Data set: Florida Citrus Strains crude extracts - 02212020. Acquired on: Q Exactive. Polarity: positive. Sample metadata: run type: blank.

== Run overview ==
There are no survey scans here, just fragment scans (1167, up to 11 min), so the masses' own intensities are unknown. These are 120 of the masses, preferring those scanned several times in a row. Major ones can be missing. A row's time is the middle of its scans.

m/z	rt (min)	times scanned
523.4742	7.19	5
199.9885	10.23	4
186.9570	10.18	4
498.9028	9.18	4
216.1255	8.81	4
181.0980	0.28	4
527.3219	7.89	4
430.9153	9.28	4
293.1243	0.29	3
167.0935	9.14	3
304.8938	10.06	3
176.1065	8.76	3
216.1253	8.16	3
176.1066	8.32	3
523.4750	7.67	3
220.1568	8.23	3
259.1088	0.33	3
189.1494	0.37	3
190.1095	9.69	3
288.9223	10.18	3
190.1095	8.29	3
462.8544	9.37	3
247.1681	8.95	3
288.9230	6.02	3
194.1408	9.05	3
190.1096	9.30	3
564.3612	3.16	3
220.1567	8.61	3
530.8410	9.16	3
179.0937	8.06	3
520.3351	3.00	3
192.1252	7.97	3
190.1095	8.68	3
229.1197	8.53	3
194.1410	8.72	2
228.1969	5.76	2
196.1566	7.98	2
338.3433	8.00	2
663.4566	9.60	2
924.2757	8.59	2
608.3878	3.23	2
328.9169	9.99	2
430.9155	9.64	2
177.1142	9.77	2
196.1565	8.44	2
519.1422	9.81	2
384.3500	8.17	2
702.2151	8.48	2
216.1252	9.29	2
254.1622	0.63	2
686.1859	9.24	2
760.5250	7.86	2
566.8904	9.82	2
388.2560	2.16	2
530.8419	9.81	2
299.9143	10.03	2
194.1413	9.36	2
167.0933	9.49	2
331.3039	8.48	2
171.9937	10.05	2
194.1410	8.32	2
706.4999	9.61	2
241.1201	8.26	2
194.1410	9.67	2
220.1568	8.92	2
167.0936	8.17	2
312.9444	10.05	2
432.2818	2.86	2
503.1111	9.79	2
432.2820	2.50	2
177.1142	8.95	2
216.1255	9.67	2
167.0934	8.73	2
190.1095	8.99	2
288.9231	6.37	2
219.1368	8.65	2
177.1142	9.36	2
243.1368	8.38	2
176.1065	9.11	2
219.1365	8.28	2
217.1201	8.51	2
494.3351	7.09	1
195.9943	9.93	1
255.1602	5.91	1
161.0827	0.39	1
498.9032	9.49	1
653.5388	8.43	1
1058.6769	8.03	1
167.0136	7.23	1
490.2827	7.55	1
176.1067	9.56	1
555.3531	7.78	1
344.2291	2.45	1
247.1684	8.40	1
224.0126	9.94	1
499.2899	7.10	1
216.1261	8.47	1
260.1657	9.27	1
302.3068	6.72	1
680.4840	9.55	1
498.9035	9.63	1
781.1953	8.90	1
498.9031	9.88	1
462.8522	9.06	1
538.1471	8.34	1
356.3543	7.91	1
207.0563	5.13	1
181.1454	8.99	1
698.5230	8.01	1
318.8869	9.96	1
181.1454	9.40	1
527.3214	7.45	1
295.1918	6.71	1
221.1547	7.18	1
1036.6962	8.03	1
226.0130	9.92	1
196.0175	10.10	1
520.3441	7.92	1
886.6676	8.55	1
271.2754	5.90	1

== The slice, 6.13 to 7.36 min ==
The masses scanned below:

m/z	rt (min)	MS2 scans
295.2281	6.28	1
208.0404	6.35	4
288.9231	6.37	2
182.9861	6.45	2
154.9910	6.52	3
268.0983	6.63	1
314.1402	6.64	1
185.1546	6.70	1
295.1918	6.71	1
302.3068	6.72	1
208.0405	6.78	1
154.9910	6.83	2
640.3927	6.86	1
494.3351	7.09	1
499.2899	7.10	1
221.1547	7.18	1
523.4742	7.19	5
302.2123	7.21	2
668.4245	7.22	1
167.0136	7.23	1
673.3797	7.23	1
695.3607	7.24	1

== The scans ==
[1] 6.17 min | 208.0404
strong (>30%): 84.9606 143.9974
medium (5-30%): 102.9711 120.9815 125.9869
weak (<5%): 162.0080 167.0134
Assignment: Probably not a sample metabolite as such: calcium adduct ion, CaC7H10N3O2+. Confidence 0.80.

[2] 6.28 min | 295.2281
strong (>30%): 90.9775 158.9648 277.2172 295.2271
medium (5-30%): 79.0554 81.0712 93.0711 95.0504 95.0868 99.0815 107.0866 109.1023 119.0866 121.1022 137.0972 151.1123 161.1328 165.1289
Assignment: The ion is C18H31O3+. Confidence 1.00.
Peaks: 295.2271: C18H31O3+ precursor; 277.2172: C18H29O2+ loss of H2O; 165.1289: C11H17O+; 161.1328: C12H17+; 151.1123: C10H15O+; 137.0972: C9H13O+; 121.1022: C9H13+; 119.0866: C9H11+; 109.1023: C8H13+; 107.0866: C8H11+; 99.0815: C6H11O+; 95.0868: C7H11+; 95.0504: C6H7O+; 93.0711: C7H9+; 81.0712: C6H9+; 79.0554: C6H7+

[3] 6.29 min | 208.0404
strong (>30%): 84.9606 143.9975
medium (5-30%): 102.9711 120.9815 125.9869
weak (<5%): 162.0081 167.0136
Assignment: Probably not a sample metabolite as such: calcium adduct ion, CaC7H10N3O2+. Confidence 0.80.

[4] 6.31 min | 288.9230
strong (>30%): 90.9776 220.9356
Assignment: Likely inorganic or metal-containing ion. This scan alone may not settle the call. Confidence 0.78.

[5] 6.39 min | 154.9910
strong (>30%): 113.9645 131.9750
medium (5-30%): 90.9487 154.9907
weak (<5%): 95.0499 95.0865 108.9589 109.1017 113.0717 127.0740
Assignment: Likely inorganic or metal-containing ion. Confidence 0.80.

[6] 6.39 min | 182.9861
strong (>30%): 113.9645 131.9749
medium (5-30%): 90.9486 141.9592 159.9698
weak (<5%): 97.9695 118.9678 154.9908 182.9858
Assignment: Likely inorganic or metal-containing ion. Confidence 0.80.

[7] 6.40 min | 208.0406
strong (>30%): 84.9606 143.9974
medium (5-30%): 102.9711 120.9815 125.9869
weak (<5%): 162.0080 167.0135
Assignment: Probably not a sample metabolite as such: calcium adduct ion, CaC7H10N3O2+. Confidence 0.80.

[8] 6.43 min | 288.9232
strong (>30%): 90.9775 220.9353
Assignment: Likely inorganic or metal-containing ion. Confidence 0.80.

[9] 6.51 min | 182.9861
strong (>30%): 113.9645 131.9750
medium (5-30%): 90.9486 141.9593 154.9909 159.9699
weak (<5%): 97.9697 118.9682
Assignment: Likely inorganic or metal-containing ion. Confidence 0.80.

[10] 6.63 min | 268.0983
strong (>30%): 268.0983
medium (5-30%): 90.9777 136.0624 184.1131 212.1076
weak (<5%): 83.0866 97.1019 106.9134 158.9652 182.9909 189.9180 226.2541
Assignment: The ion is C16H14NO3+. May be an in-source fragment.

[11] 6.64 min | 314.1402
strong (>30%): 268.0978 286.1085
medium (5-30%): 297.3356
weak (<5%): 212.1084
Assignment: [M+H]+ of C18H19NO4, probably Coumarin 314, CCOC(=O)c1cc2cc3c4c(c2oc1=O)CCCN4CCC3. Confidence 0.89.
Peaks: 286.1085: C16H16NO4+ loss of C2H4; 268.0978: C16H14NO3+ loss of C2H6O
Ranked candidates for C18H19NO4 [M+H]+: Coumarin 314, CCOC(=O)c1cc2cc3c4c(c2oc1=O)CCCN4CCC3 (89%); other (11%)

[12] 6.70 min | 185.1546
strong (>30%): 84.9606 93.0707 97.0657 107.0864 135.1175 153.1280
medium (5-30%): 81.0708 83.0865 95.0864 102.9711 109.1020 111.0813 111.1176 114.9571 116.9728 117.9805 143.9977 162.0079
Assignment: Likely formula C11H20O2 ([M+H]+, ion C11H21O2+). Confidence 0.92.
Peaks: 153.1280: C10H17O+ loss of CH4O; 135.1175: C10H15+; 111.1176: C8H15+ loss of C3H6O2; 111.0813: C7H11O+ loss of C4H10O; 109.1020: C8H13+ loss of C3H8O2; 107.0864: C8H11+; 97.0657: C6H9O+ loss of C5H12O; 95.0864: C7H11+ loss of C4H10O2; 93.0707: C7H9+; 83.0865: C6H11+; 81.0708: C6H9+

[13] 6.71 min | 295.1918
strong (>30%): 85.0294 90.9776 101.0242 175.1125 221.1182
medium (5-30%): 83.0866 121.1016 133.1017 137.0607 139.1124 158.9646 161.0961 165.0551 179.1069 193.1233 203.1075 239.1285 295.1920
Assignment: Likely formula C17H26O4 ([M+H]+, ion C17H27O4+). Confidence 0.86.
Peaks: 295.1920: C17H27O4+ precursor; 239.1285: C13H19O4+ loss of C4H8; 221.1182: C13H17O3+ loss of C4H10O; 193.1233: C12H17O2+; 179.1069: C11H15O2+; 175.1125: C12H15O+; 165.0551: C9H9O3+; 161.0961: C11H13O+; 139.1124: C9H15O+; 137.0607: C8H9O2+; 133.1017: C10H13+; 121.1016: C9H13+; 101.0242: C4H5O3+; 85.0294: C4H5O2+; 83.0866: C6H11+

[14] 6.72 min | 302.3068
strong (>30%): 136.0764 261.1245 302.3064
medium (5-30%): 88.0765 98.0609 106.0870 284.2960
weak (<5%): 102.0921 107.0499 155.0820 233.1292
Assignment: Ion formula probably C18H40NO2+.

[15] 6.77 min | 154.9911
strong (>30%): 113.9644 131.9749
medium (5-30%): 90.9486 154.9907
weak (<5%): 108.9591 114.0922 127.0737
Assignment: Probably not a sample metabolite as such: iron adduct ion, FeC4H7N2O+. Confidence 0.92.

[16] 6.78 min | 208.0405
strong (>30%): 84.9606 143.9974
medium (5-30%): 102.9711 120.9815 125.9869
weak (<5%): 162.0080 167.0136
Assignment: Probably not a sample metabolite as such: calcium adduct ion, CaC7H10N3O2+. Confidence 0.80.

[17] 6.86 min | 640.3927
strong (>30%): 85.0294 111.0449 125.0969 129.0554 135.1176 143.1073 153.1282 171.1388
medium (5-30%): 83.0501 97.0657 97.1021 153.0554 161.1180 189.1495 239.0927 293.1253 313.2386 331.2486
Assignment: Likely formula C30H54O13 ([M+NH4]+, ion C30H58NO13+). Confidence 0.97.
Peaks: 313.2386: C18H33O4+; 293.1253: C12H21O8+; 239.0927: C12H15O5+; 189.1495: C10H21O3+; 171.1388: C10H19O2+; 161.1180: C8H17O3+; 153.1282: C10H17O+; 153.0554: C8H9O3+; 143.1073: C8H15O2+; 135.1176: C10H15+; 129.0554: C6H9O3+; 125.0969: C8H13O+; 111.0449: C6H7O2+; 97.1021: C7H13+; 97.0657: C6H9O+; 85.0294: C4H5O2+; 83.0501: C5H7O+
Ranked candidates for C30H54O13 [M+NH4]+: CCCCCCCC(CC(=O)OC(CCCCC)CC(=O)O)OC1OC(C)C(O)C(O)C1OC1OC(C)C(O)C(O)C1O (10%); CCCCCCCC(CC(=O)O)OC(=O)CC(CCCCC)OC1OC(C)C(O)C(O)C1OC1OC(C)C(O)C(O)C1O (6%); other (84%)

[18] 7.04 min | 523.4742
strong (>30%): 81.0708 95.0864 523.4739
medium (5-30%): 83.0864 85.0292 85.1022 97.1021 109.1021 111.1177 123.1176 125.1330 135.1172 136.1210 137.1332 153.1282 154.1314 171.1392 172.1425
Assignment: Ion formula probably C33H63O4+. Confidence 0.66.
Peaks: 523.4739: C33H63O4+ precursor; 171.1392: C10H19O2+; 153.1282: C10H17O+; 137.1332: C10H17+; 135.1172: C10H15+; 125.1330: C9H17+; 123.1176: C9H15+; 111.1177: C8H15+; 109.1021: C8H13+; 97.1021: C7H13+; 95.0864: C7H11+; 85.1022: C6H13+; 85.0292: C4H5O2+; 83.0864: C6H11+; 81.0708: C6H9+

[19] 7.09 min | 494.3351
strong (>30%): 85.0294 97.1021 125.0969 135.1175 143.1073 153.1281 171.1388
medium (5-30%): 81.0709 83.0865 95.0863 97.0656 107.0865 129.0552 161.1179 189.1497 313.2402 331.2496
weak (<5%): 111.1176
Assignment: Likely formula C24H44O9 ([M+NH4]+, ion C24H48NO9+). Confidence 1.00.
Peaks: 331.2496: C18H35O5+; 313.2402: C18H33O4+; 189.1497: C10H21O3+; 171.1388: C10H19O2+; 161.1179: C8H17O3+; 153.1281: C10H17O+; 143.1073: C8H15O2+; 135.1175: C10H15+; 129.0552: C6H9O3+; 125.0969: C8H13O+; 107.0865: C8H11+; 97.1021: C7H13+; 97.0656: C6H9O+; 95.0863: C7H11+; 85.0294: C4H5O2+; 83.0865: C6H11+; 81.0709: C6H9+
Ranked candidates for C24H44O9 [M+NH4]+: CCCCCCCC(CC(=O)O)OC(=O)CC(CCCCC)OC1OC(C)C(O)C(O)C1O (20%); CCCCCCCC(CC(=O)OC(CCCCC)CC(=O)O)OC1OC(C)C(O)C(O)C1O (in silico) (4%); other (76%)

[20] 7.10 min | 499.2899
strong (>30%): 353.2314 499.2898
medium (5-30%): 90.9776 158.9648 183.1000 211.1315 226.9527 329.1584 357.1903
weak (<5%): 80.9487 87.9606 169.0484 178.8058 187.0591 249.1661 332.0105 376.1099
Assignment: Appears at about the same time as scan 19, and the two masses fit one molecule, C24H44O9, as [M+NH4]+ there and [M+Na]+ here. [M+Na]+ of C24H44O9; a weak lead is CCCCCCCC(CC(=O)O)OC(=O)CC(CCCCC)OC1OC(C)C(O)C(O)C1O or something close to it. Confidence 0.52. Class: Fatty Acyls.
Peaks: 499.2898: C24H44NaO9+ precursor; 357.1903: C16H30NaO7+; 353.2314: C18H34NaO5+; 329.1584: C14H26NaO7+; 211.1315: C10H20NaO3+; 187.0591: C6H12NaO5+; 183.1000: C8H16NaO3+; 169.0484: C6H10NaO4+
Ranked candidates for C24H44O9 [M+Na]+: CCCCCCCC(CC(=O)O)OC(=O)CC(CCCCC)OC1OC(C)C(O)C(O)C1O (14%); CCCCCCCC(CC(=O)OC(CCCCC)CC(=O)O)OC1OC(C)C(O)C(O)C1O (in silico) (5%); other (81%)

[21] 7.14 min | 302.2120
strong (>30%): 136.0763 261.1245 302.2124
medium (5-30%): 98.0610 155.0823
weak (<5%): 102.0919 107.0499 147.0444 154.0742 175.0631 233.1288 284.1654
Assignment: Small ions: 136.0763 C8H10NO+, 107.0499 C7H7O+, 98.0610 C5H8NO+. Possible markers: 136.0763 (tyrosine immonium). Formula: undetermined. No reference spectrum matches.

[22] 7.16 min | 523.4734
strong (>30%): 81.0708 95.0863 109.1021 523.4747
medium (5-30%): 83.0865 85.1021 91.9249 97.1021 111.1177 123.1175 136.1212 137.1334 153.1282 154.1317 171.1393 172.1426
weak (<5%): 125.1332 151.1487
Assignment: Ion formula probably C33H63O4+. Confidence 0.66.
Peaks: 523.4747: C33H63O4+ precursor; 171.1393: C10H19O2+; 153.1282: C10H17O+; 151.1487: C11H19+; 137.1334: C10H17+; 125.1332: C9H17+; 123.1175: C9H15+; 111.1177: C8H15+; 109.1021: C8H13+; 97.1021: C7H13+; 95.0863: C7H11+; 85.1021: C6H13+; 83.0865: C6H11+; 81.0708: C6H9+

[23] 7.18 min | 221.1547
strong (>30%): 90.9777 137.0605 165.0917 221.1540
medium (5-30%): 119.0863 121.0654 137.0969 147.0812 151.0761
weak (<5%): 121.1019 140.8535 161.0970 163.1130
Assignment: [M+H]+ of C14H20O2; best candidate, uncertain: 2,6-Di-tert-butyl-1,4-benzoquinone, CC(C)(C)C1=CC(=O)C=C(C(C)(C)C)C1=O. Confidence 0.63.
Peaks: 221.1540: C14H21O2+ precursor; 165.0917: C10H13O2+ loss of C4H8; 163.1130: C11H15O+ loss of C3H6O; 161.0970: C11H13O+ loss of C3H8O; 151.0761: C9H11O2+ loss of C5H10; 147.0812: C10H11O+ loss of C4H10O; 137.0969: C9H13O+ loss of C5H8O; 137.0605: C8H9O2+ loss of C6H12; 121.0654: C8H9O+; 119.0863: C9H11+
Ranked candidates for C14H20O2 [M+H]+: 2,6-Di-tert-butyl-1,4-benzoquinone, CC(C)(C)C1=CC(=O)C=C(C(C)(C)C)C1=O (63%); CC(C)(C)C1=CC(=O)C(C(C)(C)C)=CC1=O (7%); 2,2,5,7,8-Pentamethyl-6-chromanol, Cc1c(C)c2c(c(C)c1O)CCC(C)(C)O2 (6%); 2,6-di(butan-2-yl)cyclohexa-2,5-diene-1,4-dione, CCC(C)C1=CC(=O)C=C(C(C)CC)C1=O (4%); other (20%)

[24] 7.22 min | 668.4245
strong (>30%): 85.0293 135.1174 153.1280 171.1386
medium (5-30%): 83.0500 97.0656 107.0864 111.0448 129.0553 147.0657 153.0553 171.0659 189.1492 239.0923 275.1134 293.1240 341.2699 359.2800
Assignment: Likely formula C32H58O13 ([M+NH4]+, ion C32H62NO13+). Confidence 0.97.
Peaks: 341.2699: C20H37O4+; 293.1240: C12H21O8+; 275.1134: C12H19O7+; 239.0923: C12H15O5+; 189.1492: C10H21O3+; 171.1386: C10H19O2+; 171.0659: C8H11O4+; 153.1280: C10H17O+; 153.0553: C8H9O3+; 147.0657: C6H11O4+; 135.1174: C10H15+; 129.0553: C6H9O3+; 111.0448: C6H7O2+; 107.0864: C8H11+; 97.0656: C6H9O+; 85.0293: C4H5O2+; 83.0500: C5H7O+
Ranked candidates for C32H58O13 [M+NH4]+: Rha-Rha-C10-C10, CCCCCCCC(CC(=O)O)OC(=O)CC(CCCCCCC)OC1OC(C)C(O)C(O)C1OC1OC(C)C(O)C(O)C1O (33%); CCCCCCCC(CC(=O)O)OC(=O)CC(CCCCCCC)OC1OC(C)C(O)C(OC2OC(C)C(O)C(O)C2O)C1O (6%); other (61%)

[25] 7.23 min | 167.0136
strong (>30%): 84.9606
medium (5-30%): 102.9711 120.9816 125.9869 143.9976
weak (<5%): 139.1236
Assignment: Likely inorganic or metal-containing ion. Confidence 0.80.

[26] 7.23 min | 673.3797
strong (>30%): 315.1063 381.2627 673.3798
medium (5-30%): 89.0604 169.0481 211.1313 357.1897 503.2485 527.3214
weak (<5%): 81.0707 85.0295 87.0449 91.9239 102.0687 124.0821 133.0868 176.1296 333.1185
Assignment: Elutes with scan 24, and together they fit one molecule, C32H58O13, as [M+NH4]+ there and [M+Na]+ here. [M+Na]+ of C32H58O13; a weak lead is Rha-Rha-C10-C10, CCCCCCCC(CC(=O)O)OC(=O)CC(CCCCCCC)OC1OC(C)C(O)C(O)C1OC1OC(C)C(O)C(O)C1O or something close to it. Confidence 0.64. Class: Fatty Acyls.
Peaks: 673.3798: C32H58NaO13+ precursor; 527.3214: C26H48NaO9+; 503.2485: C22H40NaO11+; 381.2627: C20H38NaO5+; 357.1897: C16H30NaO7+; 333.1185: C12H22NaO9+; 315.1063: C12H20NaO8+; 211.1313: C10H20NaO3+; 169.0481: C6H10NaO4+; 133.0868: C6H13O3+; 89.0604: C4H9O2+; 87.0449: C4H7O2+; 85.0295: C4H5O2+

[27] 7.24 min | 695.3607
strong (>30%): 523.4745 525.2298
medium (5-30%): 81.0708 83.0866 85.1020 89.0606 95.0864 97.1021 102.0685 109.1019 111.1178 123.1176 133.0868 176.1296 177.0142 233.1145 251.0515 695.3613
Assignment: Elutes with scan 26, and together they fit one molecule, C32H58O13, as [M+Na]+ there and [M+2Na-H]+ here. Going by this scan only: Small ions: 133.0868 C6H13O3+, 123.1176 C9H15+, 111.1178 C8H15+, 109.1019 C8H13+, 97.1021 C7H13+, 95.0864 C7H11+, 89.0606 C4H9O2+, 85.1020 C6H13+, 83.0866 C6H11+, 81.0708 C6H9+. Possible markers: 89.0606 (polyethylene glycol unit). Formula: undetermined. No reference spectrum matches.

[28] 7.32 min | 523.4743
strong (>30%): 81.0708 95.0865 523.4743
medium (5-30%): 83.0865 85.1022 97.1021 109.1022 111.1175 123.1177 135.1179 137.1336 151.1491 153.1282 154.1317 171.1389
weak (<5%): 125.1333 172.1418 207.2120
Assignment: Ion formula probably C33H63O4+. Confidence 0.66.
Peaks: 523.4743: C33H63O4+ precursor; 207.2120: C15H27+; 171.1389: C10H19O2+; 153.1282: C10H17O+; 151.1491: C11H19+; 137.1336: C10H17+; 135.1179: C10H15+; 125.1333: C9H17+; 123.1177: C9H15+; 111.1175: C8H15+; 109.1022: C8H13+; 97.1021: C7H13+; 95.0865: C7H11+; 85.1022: C6H13+; 83.0865: C6H11+; 81.0708: C6H9+

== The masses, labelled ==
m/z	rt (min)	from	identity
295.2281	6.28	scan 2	C18H31O3+
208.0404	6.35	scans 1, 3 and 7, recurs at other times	probably a calcium adduct ion (perhaps background, or a peak's tail)
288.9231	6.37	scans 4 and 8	probably an inorganic or metal-containing ion
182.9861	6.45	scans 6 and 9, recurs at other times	probably an inorganic or metal-containing ion (perhaps background, or a peak's tail)
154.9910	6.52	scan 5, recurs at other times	probably an inorganic or metal-containing ion (perhaps background, or a peak's tail)
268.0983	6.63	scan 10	probably C16H14NO3+
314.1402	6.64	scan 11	likely Coumarin 314, C18H19NO4 [M+H]+, usually a lab contaminant
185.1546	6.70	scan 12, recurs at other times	probably C11H20O2 [M+H]+ (perhaps background, or a peak's tail)
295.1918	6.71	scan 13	probably C17H26O4 [M+H]+
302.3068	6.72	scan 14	tentatively C18H40NO2+
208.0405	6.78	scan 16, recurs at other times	probably a calcium adduct ion (perhaps background, or a peak's tail)
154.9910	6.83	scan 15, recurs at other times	probably an iron adduct ion (perhaps background, or a peak's tail)
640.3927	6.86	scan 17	probably C30H54O13 [M+NH4]+
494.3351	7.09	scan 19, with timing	probably [M+NH4]+ of the molecule that gives 499.2899 (C24H44O9)
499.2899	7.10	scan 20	tentatively CCCCCCCC(CC(=O)O)OC(=O)CC(CCCCC)OC1OC(C)C(O)C(O)C1O or an isomer, C24H44O9 [M+Na]+
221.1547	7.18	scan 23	tentatively 2,6-Di-tert-butyl-1,4-benzoquinone, C14H20O2 [M+H]+, usually a lab contaminant
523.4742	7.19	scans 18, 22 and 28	tentatively C33H63O4+
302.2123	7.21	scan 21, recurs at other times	not assigned (perhaps background, or a peak's tail)
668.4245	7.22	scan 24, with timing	probably [M+NH4]+ of the molecule that gives 673.3797 (tentatively Rha-Rha-C10-C10 or an isomer)
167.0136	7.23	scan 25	probably an inorganic or metal-containing ion
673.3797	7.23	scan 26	tentatively Rha-Rha-C10-C10 or an isomer, C32H58O13 [M+Na]+
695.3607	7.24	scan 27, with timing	probably [M+2Na-H]+ of the molecule that gives 673.3797 (tentatively Rha-Rha-C10-C10 or an isomer)

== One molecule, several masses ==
- At 7.10 min, 2 masses probably come from one molecule, tentatively CCCCCCCC(CC(=O)O)OC(=O)CC(CCCCC)OC1OC(C)C(O)C(O)C1O or an isomer (C24H44O9): 499.2899 [M+Na]+ and 494.3351 [M+NH4]+.
- At 7.23 min, 3 masses probably come from one molecule, tentatively Rha-Rha-C10-C10 or an isomer (C32H58O13): 673.3797 [M+Na]+, 668.4245 [M+NH4]+ and 695.3607 [M+2Na-H]+.